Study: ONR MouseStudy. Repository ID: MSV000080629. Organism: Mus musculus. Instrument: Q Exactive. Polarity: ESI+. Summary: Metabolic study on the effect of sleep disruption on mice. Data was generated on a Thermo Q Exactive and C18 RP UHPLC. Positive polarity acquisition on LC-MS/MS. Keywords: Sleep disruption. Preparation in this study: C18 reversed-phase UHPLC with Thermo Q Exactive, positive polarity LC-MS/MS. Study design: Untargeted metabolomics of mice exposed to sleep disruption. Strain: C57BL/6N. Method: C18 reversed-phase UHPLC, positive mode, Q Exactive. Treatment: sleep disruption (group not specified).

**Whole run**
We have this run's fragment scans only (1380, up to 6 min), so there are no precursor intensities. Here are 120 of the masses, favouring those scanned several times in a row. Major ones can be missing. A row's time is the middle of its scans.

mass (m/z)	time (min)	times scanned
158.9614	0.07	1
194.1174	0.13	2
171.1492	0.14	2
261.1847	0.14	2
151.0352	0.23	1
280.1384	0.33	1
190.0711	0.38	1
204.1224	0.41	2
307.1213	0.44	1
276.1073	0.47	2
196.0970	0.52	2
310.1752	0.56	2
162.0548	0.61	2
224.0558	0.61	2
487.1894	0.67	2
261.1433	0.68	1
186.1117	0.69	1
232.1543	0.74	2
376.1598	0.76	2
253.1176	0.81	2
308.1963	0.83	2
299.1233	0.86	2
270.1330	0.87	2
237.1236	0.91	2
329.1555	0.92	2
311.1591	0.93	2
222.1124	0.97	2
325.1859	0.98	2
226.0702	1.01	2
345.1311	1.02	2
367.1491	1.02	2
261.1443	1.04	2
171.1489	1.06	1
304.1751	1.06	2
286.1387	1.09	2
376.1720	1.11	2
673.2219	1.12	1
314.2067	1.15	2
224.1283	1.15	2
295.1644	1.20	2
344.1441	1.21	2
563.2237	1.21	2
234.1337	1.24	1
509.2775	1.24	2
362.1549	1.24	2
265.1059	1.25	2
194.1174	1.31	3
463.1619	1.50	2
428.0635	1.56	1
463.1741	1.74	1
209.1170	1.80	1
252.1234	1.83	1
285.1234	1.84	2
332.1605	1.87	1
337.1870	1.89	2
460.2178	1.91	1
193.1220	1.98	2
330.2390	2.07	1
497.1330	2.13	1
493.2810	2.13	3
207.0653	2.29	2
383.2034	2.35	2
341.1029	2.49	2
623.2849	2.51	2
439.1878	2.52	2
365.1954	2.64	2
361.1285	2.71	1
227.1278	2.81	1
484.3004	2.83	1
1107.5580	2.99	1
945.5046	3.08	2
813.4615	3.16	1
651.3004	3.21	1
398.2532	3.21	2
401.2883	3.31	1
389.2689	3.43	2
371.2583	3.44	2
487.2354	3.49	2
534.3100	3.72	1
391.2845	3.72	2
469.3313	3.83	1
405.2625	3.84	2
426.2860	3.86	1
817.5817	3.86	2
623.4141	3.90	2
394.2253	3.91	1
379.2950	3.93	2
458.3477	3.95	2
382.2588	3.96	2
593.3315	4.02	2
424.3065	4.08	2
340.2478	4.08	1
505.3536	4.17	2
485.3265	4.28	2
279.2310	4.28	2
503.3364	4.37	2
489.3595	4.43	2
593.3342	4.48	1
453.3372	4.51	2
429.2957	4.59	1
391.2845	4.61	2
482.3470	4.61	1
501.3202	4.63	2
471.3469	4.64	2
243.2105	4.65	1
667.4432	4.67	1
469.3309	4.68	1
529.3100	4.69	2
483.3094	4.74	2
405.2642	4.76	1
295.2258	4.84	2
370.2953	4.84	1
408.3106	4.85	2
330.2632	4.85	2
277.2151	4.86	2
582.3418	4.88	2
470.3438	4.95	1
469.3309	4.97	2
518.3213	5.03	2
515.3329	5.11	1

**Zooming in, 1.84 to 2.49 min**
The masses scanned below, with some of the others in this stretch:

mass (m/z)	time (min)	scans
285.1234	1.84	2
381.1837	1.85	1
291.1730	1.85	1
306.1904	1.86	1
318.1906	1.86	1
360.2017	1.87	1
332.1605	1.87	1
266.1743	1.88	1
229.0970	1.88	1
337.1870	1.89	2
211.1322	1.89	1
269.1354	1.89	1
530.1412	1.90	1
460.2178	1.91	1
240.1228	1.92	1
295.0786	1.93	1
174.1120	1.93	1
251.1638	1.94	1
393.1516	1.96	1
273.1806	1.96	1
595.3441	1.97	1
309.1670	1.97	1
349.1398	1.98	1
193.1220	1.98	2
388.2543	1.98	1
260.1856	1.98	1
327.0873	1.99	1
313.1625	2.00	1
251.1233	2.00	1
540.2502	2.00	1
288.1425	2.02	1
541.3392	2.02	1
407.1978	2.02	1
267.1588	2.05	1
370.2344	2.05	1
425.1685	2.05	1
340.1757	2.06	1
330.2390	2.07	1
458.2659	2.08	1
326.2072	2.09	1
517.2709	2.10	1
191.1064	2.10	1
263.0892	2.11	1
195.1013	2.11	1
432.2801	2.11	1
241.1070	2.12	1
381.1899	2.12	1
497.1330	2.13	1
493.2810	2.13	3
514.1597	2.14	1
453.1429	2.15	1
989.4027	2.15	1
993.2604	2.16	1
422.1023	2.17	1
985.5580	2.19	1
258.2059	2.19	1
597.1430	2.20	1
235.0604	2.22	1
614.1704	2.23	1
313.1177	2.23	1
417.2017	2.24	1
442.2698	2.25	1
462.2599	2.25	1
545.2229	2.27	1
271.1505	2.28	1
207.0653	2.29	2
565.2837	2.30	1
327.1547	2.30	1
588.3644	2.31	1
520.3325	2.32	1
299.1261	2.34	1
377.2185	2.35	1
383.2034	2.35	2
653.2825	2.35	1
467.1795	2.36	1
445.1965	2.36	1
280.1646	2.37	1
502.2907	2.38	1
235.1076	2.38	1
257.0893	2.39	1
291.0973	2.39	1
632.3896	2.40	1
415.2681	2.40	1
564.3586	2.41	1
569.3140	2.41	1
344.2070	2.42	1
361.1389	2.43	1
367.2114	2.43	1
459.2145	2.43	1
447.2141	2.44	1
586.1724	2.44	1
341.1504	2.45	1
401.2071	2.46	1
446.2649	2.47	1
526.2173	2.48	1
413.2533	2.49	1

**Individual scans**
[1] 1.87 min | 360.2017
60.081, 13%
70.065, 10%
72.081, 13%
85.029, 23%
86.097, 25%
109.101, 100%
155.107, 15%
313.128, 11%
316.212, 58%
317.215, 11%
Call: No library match. Formula candidates: C17H30NO7+, score 0.59. If C17H30NO7+: fragments: 316.212 C16H30NO5+, 155.107 C9H15O2+, 109.101 C8H13+, 85.029 C4H5O2+. Neutral losses: CO2 to 316.212.

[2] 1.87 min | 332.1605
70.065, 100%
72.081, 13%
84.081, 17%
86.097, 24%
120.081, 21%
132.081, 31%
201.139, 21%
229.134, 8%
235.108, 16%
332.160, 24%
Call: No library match. Formula candidates: C17H22N3O4+, score 0.66. The first would be C17H21N3O4 as [M+H]+. If C17H22N3O4+: assigned product ions: 235.108 C12H15N2O3+, 229.134 C14H17N2O+, 201.139 C13H17N2+, 132.081 C9H10N+, 120.081 C8H10N+, 86.097 C5H12N+, 84.081 C5H10N+, 72.081 C4H10N+, 70.065 C4H8N+.

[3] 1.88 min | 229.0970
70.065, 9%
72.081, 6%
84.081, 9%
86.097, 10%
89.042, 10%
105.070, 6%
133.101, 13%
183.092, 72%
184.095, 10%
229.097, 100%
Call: Ion C13H13N2O2+, likely [M+H]+ of C13H12N2O2; structure open. Estimated probability 0.77.
Annotated peaks: m/z 70.065 C4H8N+; m/z 105.070 C8H9+; m/z 133.101 C10H13+ loss of C3N2O2; m/z 183.092 C12H11N2+ loss of CH2O2; m/z 229.097 precursor

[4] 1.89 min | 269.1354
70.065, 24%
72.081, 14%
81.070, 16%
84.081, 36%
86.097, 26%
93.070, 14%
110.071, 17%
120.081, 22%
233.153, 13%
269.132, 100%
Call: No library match. No formula scored well. Fragments with one fitting formula: 120.081 C8H10N+, 93.070 C7H9+, 84.081 C5H10N+, 81.070 C6H9+, 72.081 C4H10N+, 70.065 C4H8N+. Possible markers: 120.081 (phenylalanine immonium), 84.081 (lysine or pipecolate immonium), 70.065 (proline immonium).

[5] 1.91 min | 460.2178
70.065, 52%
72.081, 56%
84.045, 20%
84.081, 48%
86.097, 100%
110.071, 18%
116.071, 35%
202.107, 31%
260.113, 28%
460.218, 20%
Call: Ion C25H31N3NaO4+, likely [M+Na]+ of C25H31N3O4; structure open. Estimated probability 0.70.
Ranked candidates for C25H31N3O4 [M+Na]+: Dicoumaroyl Spermidine, O=C(C=Cc1ccc(O)cc1)NCCCCNCCCNC(=O)C=Cc1ccc(O)cc1, p=14%; O=C1CC(c2ccc(O)cc2)NCCCN(C(=O)C=Cc2ccc(O)cc2)CCCCN1, p=13%; Lunarine, O=C1CCC23C=CC(=O)NCCCCNCCCNC(=O)C=Cc4ccc(c2c4)OC3C1, p=8%; something else, p=65%
Annotated peaks: m/z 70.065 C4H8N+; m/z 72.081 C4H10N+; m/z 84.045 C4H6NO+; m/z 84.081 C5H10N+; m/z 86.097 C5H12N+; m/z 110.071 C5H8N3+; m/z 116.071 C5H10NO2+; m/z 202.107 C9H16NO4+; m/z 260.113 C12H17N2NaO3+•; m/z 460.218 precursor

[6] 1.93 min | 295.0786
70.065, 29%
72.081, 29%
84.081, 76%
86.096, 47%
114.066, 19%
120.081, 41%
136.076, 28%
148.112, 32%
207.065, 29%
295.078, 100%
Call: Ion formula probably C10H19N2O4S2+. This scan alone may not settle the call. Estimated probability 0.72.
Ranked candidates for C10H18N2O4S2 [M+H]+: CCC(C)C1=NC(C(=O)NCCS(=O)(=O)O)CS1, p=30%; something else, p=70%
Annotated peaks: m/z 70.065 C4H8N+; m/z 72.081 C4H10N+; m/z 84.081 C5H10N+; m/z 86.096 C5H12N+; m/z 120.081 C8H10N+; m/z 136.076 C8H10NO+; m/z 148.112 C10H14N+; m/z 295.078 precursor

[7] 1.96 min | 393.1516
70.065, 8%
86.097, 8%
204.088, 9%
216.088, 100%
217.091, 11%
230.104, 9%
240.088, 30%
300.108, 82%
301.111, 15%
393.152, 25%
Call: [M+H]+ of C16H20N6O6; best candidate, uncertain: COC(=O)NC(C(=O)OC)C(O)Cc1c(C)nc2n(C)c3nc[nH]c3c(=O)n12. Estimated probability 0.66.
Ranked candidates for C16H20N6O6 [M+H]+: COC(=O)NC(C(=O)OC)C(O)Cc1c(C)nc2n(C)c3nc[nH]c3c(=O)n12, p=66%; COC(=O)NC(CC(O)c1c(C)nc2n(C)c3nc[nH]c3c(=O)n12)C(=O)OC (in silico), p=3%; something else, p=31%
Annotated peaks: m/z 70.065 C4H8N+; m/z 86.097 C5H12N+; m/z 204.088 C9H10N5O+; m/z 216.088 C10H10N5O+; m/z 300.108 C14H14N5O3+ loss of C2H7NO3; m/z 393.152 precursor

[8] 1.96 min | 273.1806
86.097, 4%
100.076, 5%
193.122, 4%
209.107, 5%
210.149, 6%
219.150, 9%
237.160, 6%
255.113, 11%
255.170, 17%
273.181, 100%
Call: Ion formula probably C13H25N2O4+. This scan alone may not settle the call. Estimated probability 0.76.
Annotated peaks: m/z 86.097 C5H12N+; m/z 100.076 C5H10NO+; m/z 193.122 C12H17O2+; m/z 210.149 C12H20NO2+ loss of CH5NO2; m/z 219.150 C13H19N2O+ loss of 3 H2O; m/z 237.160 C13H21N2O2+ loss of 2 H2O; m/z 255.170 C13H23N2O3+ loss of H2O; m/z 273.181 precursor

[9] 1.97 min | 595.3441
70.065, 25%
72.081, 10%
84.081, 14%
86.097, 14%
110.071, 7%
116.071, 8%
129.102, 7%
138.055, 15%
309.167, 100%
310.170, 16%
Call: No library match. No formula scored well. Fragments with one fitting formula: 116.071 C5H10NO2+, 86.097 C5H12N+, 84.081 C5H10N+, 72.081 C4H10N+, 70.065 C4H8N+. Possible markers: 70.065 (proline immonium).

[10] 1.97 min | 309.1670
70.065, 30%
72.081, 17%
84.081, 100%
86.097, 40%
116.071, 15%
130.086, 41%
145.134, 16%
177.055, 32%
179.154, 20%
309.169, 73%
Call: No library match. Formula candidates: C13H21N6O3+, score 0.21. Fragments with one fitting formula: 145.134 C7H17N2O+, 130.086 C6H12NO2+, 116.071 C5H10NO2+, 86.097 C5H12N+, 84.081 C5H10N+, 72.081 C4H10N+, 70.065 C4H8N+. Possible markers: 86.097 (leucine or isoleucine immonium), 84.081 (lysine or pipecolate immonium), 70.065 (proline immonium).

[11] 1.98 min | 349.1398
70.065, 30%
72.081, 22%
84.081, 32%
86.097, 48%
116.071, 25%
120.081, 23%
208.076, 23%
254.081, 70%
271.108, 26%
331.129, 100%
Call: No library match. No formula scored well. Neutral losses: H2O to 331.129. Fragments with one fitting formula: 120.081 C8H10N+, 116.071 C5H10NO2+, 86.097 C5H12N+, 84.081 C5H10N+, 72.081 C4H10N+, 70.065 C4H8N+. Possible markers: 120.081 (phenylalanine immonium), 86.097 (leucine or isoleucine immonium), 84.081 (lysine or pipecolate immonium).

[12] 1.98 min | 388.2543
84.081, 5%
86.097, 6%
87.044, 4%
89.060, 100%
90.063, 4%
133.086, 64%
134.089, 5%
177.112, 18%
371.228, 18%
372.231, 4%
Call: Likely Octaethylene glycol, OCCOCCOCCOCCOCCOCCOCCOCCO (C16H34O9, [M+NH4]+). Estimated probability 0.89. Class: Organooxygen compounds.
Ranked candidates for C16H34O9 [M+NH4]+: Octaethylene glycol, OCCOCCOCCOCCOCCOCCOCCOCCO, p=89%; something else, p=11%
Annotated peaks: m/z 87.044 C4H7O2+; m/z 89.060 C4H9O2+ (*CCOCCO); m/z 133.086 C6H13O3+ (*CCOCCOCCO); m/z 177.112 C8H17O4+ (*CCOCCOCCOCCO); m/z 371.228 C16H35O9+ loss of NH3

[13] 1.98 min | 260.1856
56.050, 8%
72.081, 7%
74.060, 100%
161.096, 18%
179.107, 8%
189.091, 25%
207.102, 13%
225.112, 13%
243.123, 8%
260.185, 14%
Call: Ion formula probably C13H26NO4+. Estimated probability 0.74.
Annotated peaks: m/z 56.050 C3H6N+; m/z 72.081 C4H10N+; m/z 74.060 C3H8NO+; m/z 161.096 C11H13O+; m/z 179.107 C11H15O2+; m/z 260.185 precursor

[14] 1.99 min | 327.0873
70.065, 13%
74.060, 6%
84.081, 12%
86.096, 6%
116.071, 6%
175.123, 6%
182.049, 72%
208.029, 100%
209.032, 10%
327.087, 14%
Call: [M+H]+ of C11H14N6O4S; best candidate, uncertain: CSc1nc(NC(=O)NC(C(=O)O)C(C)O)c2[nH]cnc2n1. Estimated probability 0.51.
Ranked candidates for C11H14N6O4S [M+H]+: CSc1nc(NC(=O)NC(C(=O)O)C(C)O)c2[nH]cnc2n1, p=51%; something else, p=49%
Annotated peaks: m/z 70.065 C4H8N+; m/z 74.060 C3H8NO+; m/z 84.081 C5H10N+; m/z 86.096 C5H12N+; m/z 116.071 C5H10NO2+; m/z 182.049 C6H8N5S+; m/z 208.029 C7H6N5OS+; m/z 327.087 precursor

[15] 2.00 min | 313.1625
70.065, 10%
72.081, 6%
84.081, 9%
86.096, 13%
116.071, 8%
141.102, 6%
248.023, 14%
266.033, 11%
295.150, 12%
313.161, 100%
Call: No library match. No formula scored well. Fragments with one fitting formula: 116.071 C5H10NO2+, 86.096 C5H12N+, 84.081 C5H10N+, 72.081 C4H10N+, 70.065 C4H8N+. Possible markers: 86.096 (leucine or isoleucine immonium), 84.081 (lysine or pipecolate immonium), 70.065 (proline immonium).

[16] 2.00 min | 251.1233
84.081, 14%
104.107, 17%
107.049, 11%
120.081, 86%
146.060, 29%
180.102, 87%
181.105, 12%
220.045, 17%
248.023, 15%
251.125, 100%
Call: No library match. No formula scored well. Fragments with one fitting formula: 104.107 C5H14NO+, 84.081 C5H10N+. Possible markers: 104.107 (choline), 84.081 (lysine or pipecolate immonium).

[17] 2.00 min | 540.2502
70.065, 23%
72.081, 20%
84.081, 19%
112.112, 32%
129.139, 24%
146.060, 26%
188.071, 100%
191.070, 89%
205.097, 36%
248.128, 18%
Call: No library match. No formula scored well. Fragments with one fitting formula: 129.139 C7H17N2+, 112.112 C7H14N+, 84.081 C5H10N+, 72.081 C4H10N+, 70.065 C4H8N+. Possible markers: 84.081 (lysine or pipecolate immonium), 70.065 (proline immonium).

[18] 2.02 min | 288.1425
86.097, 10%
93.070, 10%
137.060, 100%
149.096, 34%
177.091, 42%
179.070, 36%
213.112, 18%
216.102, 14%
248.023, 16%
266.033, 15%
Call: Ion formula probably C13H22NO6+. Estimated probability 0.70.
Annotated peaks: m/z 86.097 C5H12N+; m/z 93.070 C7H9+; m/z 137.060 C8H9O2+; m/z 149.096 C10H13O+; m/z 177.091 C11H13O2+; m/z 179.070 C10H11O3+; m/z 213.112 C11H17O4+ loss of C2H5NO2; m/z 216.102 C13H14NO2+

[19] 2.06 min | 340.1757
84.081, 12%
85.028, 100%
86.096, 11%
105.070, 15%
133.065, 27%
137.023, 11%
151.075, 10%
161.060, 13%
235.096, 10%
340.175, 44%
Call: A weak lead: CAR 10:4;O2, C17H25NO6, [M+H]+. Estimated probability 0.52.
Annotated peaks: m/z 84.081 C5H10N+; m/z 85.028 C4H5O2+; m/z 86.096 C5H12N+; m/z 105.070 C8H9+; m/z 133.065 C9H9O+; m/z 137.023 C7H5O3+; m/z 151.075 C9H11O2+; m/z 161.060 C10H9O2+; m/z 235.096 C13H15O4+; m/z 340.175 precursor

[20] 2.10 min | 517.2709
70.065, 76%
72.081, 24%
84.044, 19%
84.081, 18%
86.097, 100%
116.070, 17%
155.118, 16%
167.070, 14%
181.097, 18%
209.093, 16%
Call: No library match. Formula candidates: C19H41N4O12+, score 0.26. Fragments with one fitting formula: 116.070 C5H10NO2+, 86.097 C5H12N+, 84.081 C5H10N+, 84.044 C4H6NO+, 72.081 C4H10N+, 70.065 C4H8N+. Possible markers: 86.097 (leucine or isoleucine immonium), 84.081 (lysine or pipecolate immonium), 84.044 (glutamate or glutamine fragment).

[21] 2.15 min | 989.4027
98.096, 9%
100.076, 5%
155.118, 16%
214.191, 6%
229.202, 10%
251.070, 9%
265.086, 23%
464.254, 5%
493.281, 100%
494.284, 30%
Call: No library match. No formula scored well. Fragments with one fitting formula: 155.118 C8H15N2O+, 98.096 C6H12N+.

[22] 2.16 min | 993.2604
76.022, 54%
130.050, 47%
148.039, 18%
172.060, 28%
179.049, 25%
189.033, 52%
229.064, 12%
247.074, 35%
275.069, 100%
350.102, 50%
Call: Ion C40H49N8O18S2+, likely [2M+H]+ of C20H24N4O9S; structure open. Another ion of the same compound would help confirm this. Estimated probability 0.71.
Annotated peaks: m/z 76.022 C2H6NS+; m/z 130.050 C5H8NO3+; m/z 172.060 C7H10NO4+

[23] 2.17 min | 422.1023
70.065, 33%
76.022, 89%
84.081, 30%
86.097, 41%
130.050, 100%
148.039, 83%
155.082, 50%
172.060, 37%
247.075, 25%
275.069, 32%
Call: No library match. Formula candidates: C18H20N3O7S+, score 0.17. Fragments with one fitting formula: 155.082 C7H11N2O2+, 130.050 C5H8NO3+, 86.097 C5H12N+, 84.081 C5H10N+, 70.065 C4H8N+. Possible markers: 86.097 (leucine or isoleucine immonium), 84.081 (lysine or pipecolate immonium), 70.065 (proline immonium).

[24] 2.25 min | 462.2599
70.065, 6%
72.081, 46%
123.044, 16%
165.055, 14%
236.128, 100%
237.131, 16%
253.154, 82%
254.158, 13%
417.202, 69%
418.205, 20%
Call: Ion formula probably C24H36N3O6+. Estimated probability 0.63.
Annotated peaks: m/z 70.065 C4H8N+; m/z 72.081 C4H10N+; m/z 123.044 C7H7O2+; m/z 165.055 C9H9O3+; m/z 236.128 C13H18NO3+; m/z 253.154 C13H21N2O3+; m/z 417.202 C22H29N2O6+ loss of C2H7N

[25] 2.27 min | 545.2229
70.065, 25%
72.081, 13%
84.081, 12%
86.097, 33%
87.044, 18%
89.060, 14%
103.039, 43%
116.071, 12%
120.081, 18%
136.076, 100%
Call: Ion C26H33N4O9+, likely [M+H]+ of C26H32N4O9; structure open. Estimated probability 0.89.
Ranked candidates for C26H32N4O9 [M+H]+: NC(CCC(=O)O)C(=O)NC(CO)C(=O)NC(Cc1ccc(O)cc1)C(=O)NC(Cc1ccccc1)C(=O)O (in silico), p=22%; something else, p=78%
Annotated peaks: m/z 70.065 C4H8N+; m/z 72.081 C4H10N+; m/z 84.081 C5H10N+; m/z 86.097 C5H12N+; m/z 87.044 C4H7O2+; m/z 89.060 C4H9O2+; m/z 103.039 C4H7O3+; m/z 116.071 C5H10NO2+; m/z 120.081 C8H10N+; m/z 136.076 C8H10NO+

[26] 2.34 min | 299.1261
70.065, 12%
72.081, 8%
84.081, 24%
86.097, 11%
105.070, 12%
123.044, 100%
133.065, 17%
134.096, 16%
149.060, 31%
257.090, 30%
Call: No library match. No formula scored well. Fragments with one fitting formula: 134.096 C9H12N+, 105.070 C8H9+, 86.097 C5H12N+, 84.081 C5H10N+, 72.081 C4H10N+, 70.065 C4H8N+. Possible markers: 84.081 (lysine or pipecolate immonium).

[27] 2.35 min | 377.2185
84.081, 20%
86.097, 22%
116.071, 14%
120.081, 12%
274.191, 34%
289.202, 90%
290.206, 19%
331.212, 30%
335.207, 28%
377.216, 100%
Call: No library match. Formula candidates: C19H29N4O4+, score 0.62. The first would be C19H28N4O4 as [M+H]+. If C19H29N4O4+: peaks explained: 335.207 C17H27N4O3+, 331.212 C18H27N4O2+, 289.202 C16H25N4O+, 274.191 C16H24N3O+, 120.081 C8H10N+, 116.071 C5H10NO2+, 86.097 C5H12N+, 84.081 C5H10N+. Neutral losses: C2H2O to 335.207, CH2O2 to 331.212.

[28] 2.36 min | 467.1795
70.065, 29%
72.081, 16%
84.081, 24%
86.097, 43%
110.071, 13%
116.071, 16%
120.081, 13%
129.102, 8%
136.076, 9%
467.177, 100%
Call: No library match. No formula scored well. Fragments with one fitting formula: 129.102 C6H13N2O+, 120.081 C8H10N+, 116.071 C5H10NO2+, 110.071 C5H8N3+, 86.097 C5H12N+, 84.081 C5H10N+, 72.081 C4H10N+, 70.065 C4H8N+. Possible markers: 120.081 (phenylalanine immonium), 110.071 (histidine immonium), 86.097 (leucine or isoleucine immonium).

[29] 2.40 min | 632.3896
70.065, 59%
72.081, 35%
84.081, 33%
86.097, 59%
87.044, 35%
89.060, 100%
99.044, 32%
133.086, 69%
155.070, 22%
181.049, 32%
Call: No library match. Formula candidates: C34H54N3O8+, score 0.11. Fragments with one fitting formula: 133.086 C6H13O3+, 99.044 C5H7O2+, 89.060 C4H9O2+, 87.044 C4H7O2+, 86.097 C5H12N+, 84.081 C5H10N+, 72.081 C4H10N+, 70.065 C4H8N+. Possible markers: 133.086 (polyethylene glycol unit), 89.060 (polyethylene glycol unit), 86.097 (leucine or isoleucine immonium).

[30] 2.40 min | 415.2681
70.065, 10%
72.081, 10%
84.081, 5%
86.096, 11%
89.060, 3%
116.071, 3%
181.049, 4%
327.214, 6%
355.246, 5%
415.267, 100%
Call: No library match. No formula scored well. Neutral losses: C2H4O2 to 355.246. Fragments with one fitting formula: 116.071 C5H10NO2+, 89.060 C4H9O2+, 86.096 C5H12N+, 84.081 C5H10N+, 72.081 C4H10N+, 70.065 C4H8N+. Possible markers: 89.060 (polyethylene glycol unit), 86.096 (leucine or isoleucine immonium), 84.081 (lysine or pipecolate immonium).

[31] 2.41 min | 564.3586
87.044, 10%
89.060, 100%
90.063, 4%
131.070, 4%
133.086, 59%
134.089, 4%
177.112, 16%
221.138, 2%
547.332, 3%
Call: Level 2: dodecaethylene glycol | C24H50O13 | [M+NH4]+ | OCCOCCOCCOCCOCCOCCOCCOCCOCCOCCOCCOCCO.
Annotated peaks: m/z 87.044 C4H7O2+; m/z 89.060 C4H9O2+ (*CCOCCO); m/z 131.070 C6H11O3+; m/z 133.086 C6H13O3+ (*CCOCCOCCO); m/z 177.112 C8H17O4+ (*CCOCCOCCOCCO); m/z 221.138 C10H21O5+ (*CCOCCOCCOCCOCCO); m/z 547.332 C24H51O13+ loss of NH3

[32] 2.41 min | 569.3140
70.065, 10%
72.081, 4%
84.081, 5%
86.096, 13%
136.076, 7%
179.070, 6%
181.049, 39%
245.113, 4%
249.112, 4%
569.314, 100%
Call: Elutes with scan 31, and together they fit one molecule, C24H50O13, as [M+NH4]+ there and [M+Na]+ here. Without that clue: Ion formula probably C29H46NO10+. What was isolated is the M+1 isotope of that ion. Estimated probability 0.58.

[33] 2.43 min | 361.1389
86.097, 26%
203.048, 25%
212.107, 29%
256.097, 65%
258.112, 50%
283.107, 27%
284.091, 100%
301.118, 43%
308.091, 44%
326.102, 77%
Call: Ion formula probably C18H21N2O6+. The call may need more than this one scan. Estimated probability 0.67.
Annotated peaks: m/z 86.097 C5H12N+; m/z 212.107 C14H14NO+; m/z 256.097 C15H14NO3+; m/z 258.112 C15H16NO3+; m/z 283.107 C16H15N2O3+ loss of C2H6O3; m/z 284.091 C16H14NO4+ loss of C2H7NO2; m/z 301.118 C16H17N2O4+ loss of C2H4O2; m/z 308.091 C18H14NO4+ loss of 2 H2O + NH3; m/z 326.102 C18H16NO5+ loss of H2O + NH3

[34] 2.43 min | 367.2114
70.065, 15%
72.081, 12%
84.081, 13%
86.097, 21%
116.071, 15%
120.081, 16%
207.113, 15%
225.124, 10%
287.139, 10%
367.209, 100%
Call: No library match. No formula scored well. Fragments with one fitting formula: 120.081 C8H10N+, 116.071 C5H10NO2+, 86.097 C5H12N+, 84.081 C5H10N+, 72.081 C4H10N+, 70.065 C4H8N+. Possible markers: 120.081 (phenylalanine immonium), 86.097 (leucine or isoleucine immonium), 84.081 (lysine or pipecolate immonium).

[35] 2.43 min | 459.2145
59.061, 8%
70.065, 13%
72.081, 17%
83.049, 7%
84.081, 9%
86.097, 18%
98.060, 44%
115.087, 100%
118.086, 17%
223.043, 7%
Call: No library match. Formula candidates: C21H35N2O7S+, score 0.11. Fragments with one fitting formula: 118.086 C5H12NO2+, 115.087 C5H11N2O+, 98.060 C5H8NO+, 86.097 C5H12N+, 84.081 C5H10N+, 83.049 C5H7O+, 72.081 C4H10N+, 70.065 C4H8N+, 59.061 C2H7N2+. Possible markers: 86.097 (leucine or isoleucine immonium).

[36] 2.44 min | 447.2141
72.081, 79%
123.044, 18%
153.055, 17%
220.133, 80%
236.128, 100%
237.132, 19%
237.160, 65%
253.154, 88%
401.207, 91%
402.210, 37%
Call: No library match. No formula scored well. Fragments with one fitting formula: 153.055 C8H9O3+, 72.081 C4H10N+.

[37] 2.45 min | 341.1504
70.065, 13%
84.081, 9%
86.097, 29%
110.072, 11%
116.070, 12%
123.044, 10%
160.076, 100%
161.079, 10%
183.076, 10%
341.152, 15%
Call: Ion C19H21N2O4+, likely [M+H]+ of C19H20N2O4; structure open. Estimated probability 0.75.
Ranked candidates for C19H20N2O4 [M+H]+: O=C(CCc1ccc(O)c(O)c1)NCCc1c[nH]c2ccc(O)cc12, p=24%; something else, p=76%
Annotated peaks: m/z 70.065 C4H8N+; m/z 84.081 C5H10N+; m/z 86.097 C5H12N+; m/z 116.070 C5H10NO2+; m/z 123.044 C7H7O2+; m/z 160.076 C10H10NO+; m/z 183.076 C8H11N2O3+; m/z 341.152 precursor

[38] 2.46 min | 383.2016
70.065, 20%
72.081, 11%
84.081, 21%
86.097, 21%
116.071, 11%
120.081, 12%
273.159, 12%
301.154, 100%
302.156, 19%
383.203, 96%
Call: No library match. No formula scored well. Fragments with one fitting formula: 120.081 C8H10N+, 116.071 C5H10NO2+, 86.097 C5H12N+, 84.081 C5H10N+, 72.081 C4H10N+, 70.065 C4H8N+. Possible markers: 86.097 (leucine or isoleucine immonium), 84.081 (lysine or pipecolate immonium), 70.065 (proline immonium).

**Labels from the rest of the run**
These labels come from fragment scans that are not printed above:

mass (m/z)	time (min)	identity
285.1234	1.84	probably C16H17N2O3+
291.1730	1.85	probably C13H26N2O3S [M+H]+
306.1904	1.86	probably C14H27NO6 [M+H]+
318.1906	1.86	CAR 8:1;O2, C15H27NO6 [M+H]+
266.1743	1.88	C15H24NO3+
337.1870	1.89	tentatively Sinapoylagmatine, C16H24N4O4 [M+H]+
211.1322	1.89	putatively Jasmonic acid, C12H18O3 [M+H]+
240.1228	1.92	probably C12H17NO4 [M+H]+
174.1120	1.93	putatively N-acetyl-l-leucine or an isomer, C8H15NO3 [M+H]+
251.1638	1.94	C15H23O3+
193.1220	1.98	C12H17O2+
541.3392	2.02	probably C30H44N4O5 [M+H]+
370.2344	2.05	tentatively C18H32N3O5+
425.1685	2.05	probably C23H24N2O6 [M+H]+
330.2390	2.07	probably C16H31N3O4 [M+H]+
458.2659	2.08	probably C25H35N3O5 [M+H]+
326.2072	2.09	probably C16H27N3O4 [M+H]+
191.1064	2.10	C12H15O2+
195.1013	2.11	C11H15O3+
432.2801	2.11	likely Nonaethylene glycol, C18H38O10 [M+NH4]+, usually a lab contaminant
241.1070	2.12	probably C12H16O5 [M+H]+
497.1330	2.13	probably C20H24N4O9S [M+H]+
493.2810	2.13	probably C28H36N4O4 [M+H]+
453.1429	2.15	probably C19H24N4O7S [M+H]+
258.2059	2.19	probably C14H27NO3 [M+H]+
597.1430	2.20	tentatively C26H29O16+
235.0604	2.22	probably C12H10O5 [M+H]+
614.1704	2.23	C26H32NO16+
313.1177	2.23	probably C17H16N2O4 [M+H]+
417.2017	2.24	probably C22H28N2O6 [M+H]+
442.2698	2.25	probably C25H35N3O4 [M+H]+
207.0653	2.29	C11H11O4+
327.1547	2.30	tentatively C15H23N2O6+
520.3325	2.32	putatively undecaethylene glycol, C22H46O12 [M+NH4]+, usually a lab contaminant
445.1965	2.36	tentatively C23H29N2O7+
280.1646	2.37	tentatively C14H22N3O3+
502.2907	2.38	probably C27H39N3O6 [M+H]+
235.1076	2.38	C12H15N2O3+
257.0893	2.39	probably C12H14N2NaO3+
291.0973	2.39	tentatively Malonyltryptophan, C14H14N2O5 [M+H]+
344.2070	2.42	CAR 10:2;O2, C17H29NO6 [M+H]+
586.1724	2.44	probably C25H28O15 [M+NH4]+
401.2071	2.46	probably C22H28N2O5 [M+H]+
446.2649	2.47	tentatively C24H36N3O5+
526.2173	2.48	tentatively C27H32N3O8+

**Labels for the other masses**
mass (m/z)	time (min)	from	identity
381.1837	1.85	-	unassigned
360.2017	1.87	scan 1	unassigned
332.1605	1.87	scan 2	unassigned
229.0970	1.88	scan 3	probably C13H12N2O2 [M+H]+
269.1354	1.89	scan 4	unassigned
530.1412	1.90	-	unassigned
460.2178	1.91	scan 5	probably C25H31N3O4 [M+Na]+
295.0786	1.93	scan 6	tentatively C10H19N2O4S2+
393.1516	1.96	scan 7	tentatively COC(=O)NC(C(=O)OC)C(O)Cc1c(C)nc2n(C)c3nc[nH]c3c(=O)n12, C16H20N6O6 [M+H]+
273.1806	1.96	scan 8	tentatively C13H25N2O4+
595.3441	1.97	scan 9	unassigned
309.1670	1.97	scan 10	unassigned
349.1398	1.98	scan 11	unassigned
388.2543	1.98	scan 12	likely Octaethylene glycol, C16H34O9 [M+NH4]+, usually a lab contaminant
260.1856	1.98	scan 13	tentatively C13H26NO4+
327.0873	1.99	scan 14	tentatively CSc1nc(NC(=O)NC(C(=O)O)C(C)O)c2[nH]cnc2n1, C11H14N6O4S [M+H]+
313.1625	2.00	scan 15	unassigned
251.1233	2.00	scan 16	unassigned
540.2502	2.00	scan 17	unassigned
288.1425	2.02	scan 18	tentatively C13H22NO6+
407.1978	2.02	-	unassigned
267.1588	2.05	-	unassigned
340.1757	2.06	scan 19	tentatively CAR 10:4;O2, C17H25NO6 [M+H]+
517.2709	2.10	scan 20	unassigned
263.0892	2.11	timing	probably [M+Na]+ of the molecule that gives 241.1070 (C12H16O5)
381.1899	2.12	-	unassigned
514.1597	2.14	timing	probably [M+NH4]+ of the molecule that gives 497.1330 (C20H24N4O9S)
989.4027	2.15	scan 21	unassigned
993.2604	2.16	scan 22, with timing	probably [2M+H]+ of the molecule that gives 497.1330 (C20H24N4O9S)
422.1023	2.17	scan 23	unassigned
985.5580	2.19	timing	probably [2M+H]+ of the molecule that gives 493.2810 (C28H36N4O4)
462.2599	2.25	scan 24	tentatively C24H36N3O6+
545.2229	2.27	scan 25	probably C26H32N4O9 [M+H]+
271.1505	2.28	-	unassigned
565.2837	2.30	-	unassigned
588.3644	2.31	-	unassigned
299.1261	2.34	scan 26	unassigned
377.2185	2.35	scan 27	unassigned
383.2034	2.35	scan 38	unassigned
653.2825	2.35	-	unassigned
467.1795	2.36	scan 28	unassigned
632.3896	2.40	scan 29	unassigned
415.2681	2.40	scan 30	unassigned
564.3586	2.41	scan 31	putatively dodecaethylene glycol, C24H50O13 [M+NH4]+, usually a lab contaminant
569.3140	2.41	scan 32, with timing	probably [M+Na]+ of the molecule that gives 564.3586 (putatively dodecaethylene glycol), usually a lab contaminant
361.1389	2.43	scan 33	tentatively C18H21N2O6+
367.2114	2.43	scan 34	unassigned
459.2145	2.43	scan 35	unassigned
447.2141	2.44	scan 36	unassigned
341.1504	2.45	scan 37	probably C19H20N2O4 [M+H]+
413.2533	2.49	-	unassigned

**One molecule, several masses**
- At 2.12 min, 2 masses probably come from one molecule, C12H16O5: 241.1070 [M+H]+ and 263.0892 [M+Na]+.
- At 2.13 min, 3 masses probably come from one molecule, C20H24N4O9S: 497.1330 [M+H]+, 514.1597 [M+NH4]+ and 993.2604 [2M+H]+.
- At 2.13 min, 2 masses probably come from one molecule, C28H36N4O4: 493.2810 [M+H]+ and 985.5580 [2M+H]+.
- At 2.41 min, 2 masses probably come from one molecule, putatively dodecaethylene glycol (C24H50O13), usually a lab contaminant: 564.3586 [M+NH4]+ and 569.3140 [M+Na]+.